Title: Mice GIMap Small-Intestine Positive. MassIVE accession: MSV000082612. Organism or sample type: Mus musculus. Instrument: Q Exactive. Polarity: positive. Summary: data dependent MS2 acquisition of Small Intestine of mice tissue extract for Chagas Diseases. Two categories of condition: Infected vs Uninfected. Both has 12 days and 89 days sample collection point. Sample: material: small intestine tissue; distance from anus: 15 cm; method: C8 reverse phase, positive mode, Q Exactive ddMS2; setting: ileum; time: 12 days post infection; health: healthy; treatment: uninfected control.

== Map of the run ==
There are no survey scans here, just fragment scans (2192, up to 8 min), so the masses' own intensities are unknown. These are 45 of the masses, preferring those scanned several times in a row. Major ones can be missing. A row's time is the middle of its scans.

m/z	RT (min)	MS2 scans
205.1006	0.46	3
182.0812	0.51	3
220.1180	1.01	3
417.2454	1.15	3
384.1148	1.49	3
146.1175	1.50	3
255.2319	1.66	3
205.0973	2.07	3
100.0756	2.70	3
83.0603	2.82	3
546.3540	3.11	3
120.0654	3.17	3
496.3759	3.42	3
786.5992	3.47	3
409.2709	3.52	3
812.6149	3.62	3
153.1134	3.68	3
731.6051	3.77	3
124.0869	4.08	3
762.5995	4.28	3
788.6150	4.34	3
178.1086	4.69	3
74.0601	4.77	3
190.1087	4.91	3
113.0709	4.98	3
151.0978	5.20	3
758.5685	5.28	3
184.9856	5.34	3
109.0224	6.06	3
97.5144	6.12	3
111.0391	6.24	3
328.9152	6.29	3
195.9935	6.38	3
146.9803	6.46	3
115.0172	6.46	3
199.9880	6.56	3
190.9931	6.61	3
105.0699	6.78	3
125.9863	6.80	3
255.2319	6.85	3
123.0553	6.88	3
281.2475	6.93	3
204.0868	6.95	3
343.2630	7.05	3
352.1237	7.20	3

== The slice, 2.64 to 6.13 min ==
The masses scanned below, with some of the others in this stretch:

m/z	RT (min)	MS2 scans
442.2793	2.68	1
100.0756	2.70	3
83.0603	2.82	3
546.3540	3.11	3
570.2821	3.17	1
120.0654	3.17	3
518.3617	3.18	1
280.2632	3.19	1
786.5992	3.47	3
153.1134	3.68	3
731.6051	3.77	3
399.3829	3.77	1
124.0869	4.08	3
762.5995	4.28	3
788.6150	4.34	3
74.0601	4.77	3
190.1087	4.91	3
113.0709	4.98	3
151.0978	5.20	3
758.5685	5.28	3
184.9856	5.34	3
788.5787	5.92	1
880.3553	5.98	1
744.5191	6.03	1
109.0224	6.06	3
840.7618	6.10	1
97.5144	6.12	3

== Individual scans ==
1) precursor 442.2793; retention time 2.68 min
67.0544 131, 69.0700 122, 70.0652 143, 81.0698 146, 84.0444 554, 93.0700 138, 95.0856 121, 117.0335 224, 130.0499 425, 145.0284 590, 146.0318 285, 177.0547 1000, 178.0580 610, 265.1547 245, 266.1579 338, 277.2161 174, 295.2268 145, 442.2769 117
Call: Best ion formula, uncertain: C23H40NO7+. Confidence 0.56.
Fragment ions:
- m/z 67.0544 C5H7+
- m/z 69.0700 C5H9+
- m/z 70.0652 C4H8N+
- m/z 81.0698 C6H9+
- m/z 84.0444 C4H6NO+
- m/z 93.0700 C7H9+
- m/z 95.0856 C7H11+
- m/z 117.0335 C8H5O+
- m/z 130.0499 C5H8NO3+
- m/z 145.0284 C9H5O2+
- m/z 177.0547 C10H9O3+
- m/z 277.2161 C18H29O2+
- m/z 295.2268 C18H31O3+
- m/z 442.2769 precursor

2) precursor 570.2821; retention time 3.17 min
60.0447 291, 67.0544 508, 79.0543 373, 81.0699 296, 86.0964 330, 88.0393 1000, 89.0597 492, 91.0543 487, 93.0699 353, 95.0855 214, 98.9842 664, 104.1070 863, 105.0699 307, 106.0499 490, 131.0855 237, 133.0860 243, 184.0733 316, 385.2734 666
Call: A weak lead: LPS 22:6, C28H44NO9P, [M+H]+. Confidence 0.61.
Fragment ions:
- m/z 60.0447 C2H6NO+
- m/z 67.0544 C5H7+
- m/z 79.0543 C6H7+
- m/z 81.0699 C6H9+
- m/z 86.0964 C5H12N+
- m/z 88.0393 C3H6NO2+
- m/z 89.0597 C4H9O2+
- m/z 91.0543 C7H7+
- m/z 93.0699 C7H9+
- m/z 95.0855 C7H11+
- m/z 98.9842 H4O4P+
- m/z 104.1070 C5H14NO+
- m/z 105.0699 C8H9+
- m/z 106.0499 C3H8NO3+
- m/z 131.0855 C10H11+
- m/z 133.0860 C6H13O3+
- m/z 184.0733 C5H15NO4P+
- m/z 385.2734 C25H37O3+

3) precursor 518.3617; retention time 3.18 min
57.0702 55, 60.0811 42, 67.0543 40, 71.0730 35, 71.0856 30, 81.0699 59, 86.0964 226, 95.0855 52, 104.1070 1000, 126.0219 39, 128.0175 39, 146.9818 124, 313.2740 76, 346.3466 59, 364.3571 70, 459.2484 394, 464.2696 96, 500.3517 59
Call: A weak lead: LPC O-19:3, C27H52NO6P, [M+H]+. This scan alone may not settle the call. Confidence 0.60.
Fragment ions:
- m/z 57.0702 C4H9+
- m/z 60.0811 C3H10N+
- m/z 67.0543 C5H7+
- m/z 81.0699 C6H9+
- m/z 86.0964 C5H12N+
- m/z 95.0855 C7H11+
- m/z 104.1070 C5H14NO+
- m/z 313.2740 C19H37O3+
- m/z 346.3466 C24H44N+
- m/z 364.3571 C24H46NO+
- m/z 500.3517 C27H51NO5P+ (loss of H2O)

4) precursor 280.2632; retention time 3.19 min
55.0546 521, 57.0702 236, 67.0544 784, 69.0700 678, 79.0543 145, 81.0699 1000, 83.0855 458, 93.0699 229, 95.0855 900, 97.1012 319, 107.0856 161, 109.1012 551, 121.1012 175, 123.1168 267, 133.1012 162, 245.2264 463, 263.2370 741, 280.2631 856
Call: A weak lead: FA 18:2 amide, C18H33NO, [M+H]+. Confidence 0.66.
Fragment ions:
- m/z 55.0546 C4H7+
- m/z 57.0702 C4H9+
- m/z 67.0544 C5H7+
- m/z 69.0700 C5H9+
- m/z 79.0543 C6H7+
- m/z 81.0699 C6H9+
- m/z 83.0855 C6H11+
- m/z 93.0699 C7H9+
- m/z 95.0855 C7H11+
- m/z 97.1012 C7H13+
- m/z 107.0856 C8H11+
- m/z 109.1012 C8H13+
- m/z 121.1012 C9H13+
- m/z 123.1168 C9H15+
- m/z 133.1012 C10H13+
- m/z 245.2264 C18H29+ (loss of H2O + NH3)
- m/z 263.2370 C18H31O+ (loss of NH3)
- m/z 280.2631 precursor

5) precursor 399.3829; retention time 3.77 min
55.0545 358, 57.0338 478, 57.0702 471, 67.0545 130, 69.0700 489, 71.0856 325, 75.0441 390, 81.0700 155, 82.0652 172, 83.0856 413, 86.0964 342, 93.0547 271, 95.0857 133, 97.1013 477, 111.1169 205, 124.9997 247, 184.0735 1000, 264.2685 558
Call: Low-mass fragments fit 111.1169 C8H15+, 97.1013 C7H13+, 95.0857 C7H11+, 93.0547 C3H9O3+, 86.0964 C5H12N+, 83.0856 C6H11+, 82.0652 C5H8N+, 81.0700 C6H9+, 75.0441 C3H7O2+, 71.0856 C5H11+, 69.0700 C5H9+, 67.0545 C5H7+, 57.0702 C4H9+, 57.0338 C3H5O+, 55.0545 C4H7+.

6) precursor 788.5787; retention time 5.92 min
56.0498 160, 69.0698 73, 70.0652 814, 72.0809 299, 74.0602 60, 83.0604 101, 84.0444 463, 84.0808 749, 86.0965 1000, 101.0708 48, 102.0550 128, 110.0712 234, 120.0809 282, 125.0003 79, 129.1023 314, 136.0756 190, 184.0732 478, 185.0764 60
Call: Low-mass fragments fit 136.0756 C8H10NO+, 129.1023 C6H13N2O+, 120.0809 C8H10N+, 110.0712 C5H8N3+, 102.0550 C4H8NO2+, 86.0965 C5H12N+, 84.0808 C5H10N+, 84.0444 C4H6NO+, 83.0604 C4H7N2+, 74.0602 C3H8NO+, 72.0809 C4H10N+, 70.0652 C4H8N+, 69.0698 C5H9+, 56.0498 C3H6N+.

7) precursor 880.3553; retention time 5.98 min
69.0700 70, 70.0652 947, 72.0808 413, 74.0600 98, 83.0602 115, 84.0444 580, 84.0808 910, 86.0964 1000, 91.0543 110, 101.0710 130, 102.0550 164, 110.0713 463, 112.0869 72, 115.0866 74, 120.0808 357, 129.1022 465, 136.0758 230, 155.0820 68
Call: Low-mass fragments fit 155.0820 C7H11N2O2+, 136.0758 C8H10NO+, 129.1022 C6H13N2O+, 120.0808 C8H10N+, 115.0866 C5H11N2O+, 112.0869 C5H10N3+, 110.0713 C5H8N3+, 102.0550 C4H8NO2+, 101.0710 C4H9N2O+, 91.0543 C7H7+, 86.0964 C5H12N+, 84.0808 C5H10N+, 84.0444 C4H6NO+, 83.0602 C4H7N2+, 74.0600 C3H8NO+, 72.0808 C4H10N+, 70.0652 C4H8N+, 69.0700 C5H9+.

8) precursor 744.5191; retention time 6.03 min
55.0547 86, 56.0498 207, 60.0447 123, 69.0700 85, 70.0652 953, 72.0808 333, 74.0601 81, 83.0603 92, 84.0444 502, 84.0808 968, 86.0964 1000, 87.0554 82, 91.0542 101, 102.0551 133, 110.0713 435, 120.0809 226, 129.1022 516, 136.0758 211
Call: Low-mass fragments fit 136.0758 C8H10NO+, 129.1022 C6H13N2O+, 120.0809 C8H10N+, 110.0713 C5H8N3+, 102.0551 C4H8NO2+, 91.0542 C7H7+, 87.0554 C3H7N2O+, 86.0964 C5H12N+, 84.0808 C5H10N+, 84.0444 C4H6NO+, 83.0603 C4H7N2+, 74.0601 C3H8NO+, 72.0808 C4H10N+, 70.0652 C4H8N+, 69.0700 C5H9+, 60.0447 C2H6NO+, 56.0498 C3H6N+, 55.0547 C4H7+.

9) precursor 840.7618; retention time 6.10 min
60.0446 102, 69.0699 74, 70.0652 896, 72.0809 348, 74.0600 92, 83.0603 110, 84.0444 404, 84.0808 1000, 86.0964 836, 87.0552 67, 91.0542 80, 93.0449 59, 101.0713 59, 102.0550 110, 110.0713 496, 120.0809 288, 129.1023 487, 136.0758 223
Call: Low-mass fragments fit 136.0758 C8H10NO+, 129.1023 C6H13N2O+, 120.0809 C8H10N+, 110.0713 C5H8N3+, 102.0550 C4H8NO2+, 101.0713 C4H9N2O+, 93.0449 C5H5N2+, 91.0542 C7H7+, 87.0552 C3H7N2O+, 86.0964 C5H12N+, 84.0808 C5H10N+, 84.0444 C4H6NO+, 83.0603 C4H7N2+, 74.0600 C3H8NO+, 72.0809 C4H10N+, 70.0652 C4H8N+, 69.0699 C5H9+, 60.0446 C2H6NO+.

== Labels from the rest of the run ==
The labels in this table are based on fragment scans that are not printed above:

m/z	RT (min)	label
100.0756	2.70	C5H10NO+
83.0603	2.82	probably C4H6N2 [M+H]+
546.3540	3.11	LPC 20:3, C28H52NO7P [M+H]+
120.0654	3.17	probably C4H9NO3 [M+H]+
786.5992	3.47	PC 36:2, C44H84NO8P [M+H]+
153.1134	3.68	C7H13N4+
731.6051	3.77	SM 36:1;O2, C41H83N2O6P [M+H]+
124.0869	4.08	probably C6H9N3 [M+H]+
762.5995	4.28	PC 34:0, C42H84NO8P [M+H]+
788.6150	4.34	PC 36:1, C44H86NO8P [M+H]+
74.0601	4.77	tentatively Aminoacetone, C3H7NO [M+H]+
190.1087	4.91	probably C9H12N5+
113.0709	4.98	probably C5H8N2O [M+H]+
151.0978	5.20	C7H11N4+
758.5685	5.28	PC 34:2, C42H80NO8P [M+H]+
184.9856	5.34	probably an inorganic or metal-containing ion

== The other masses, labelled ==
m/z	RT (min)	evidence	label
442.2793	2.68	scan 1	tentatively C23H40NO7+
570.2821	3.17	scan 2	tentatively LPS 22:6, C28H44NO9P [M+H]+
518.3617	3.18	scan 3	tentatively LPC O-19:3, C27H52NO6P [M+H]+
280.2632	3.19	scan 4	tentatively FA 18:2 amide, C18H33NO [M+H]+
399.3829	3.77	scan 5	not assigned
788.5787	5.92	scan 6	not assigned
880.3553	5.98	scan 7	not assigned
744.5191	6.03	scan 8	not assigned
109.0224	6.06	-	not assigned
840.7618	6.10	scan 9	not assigned
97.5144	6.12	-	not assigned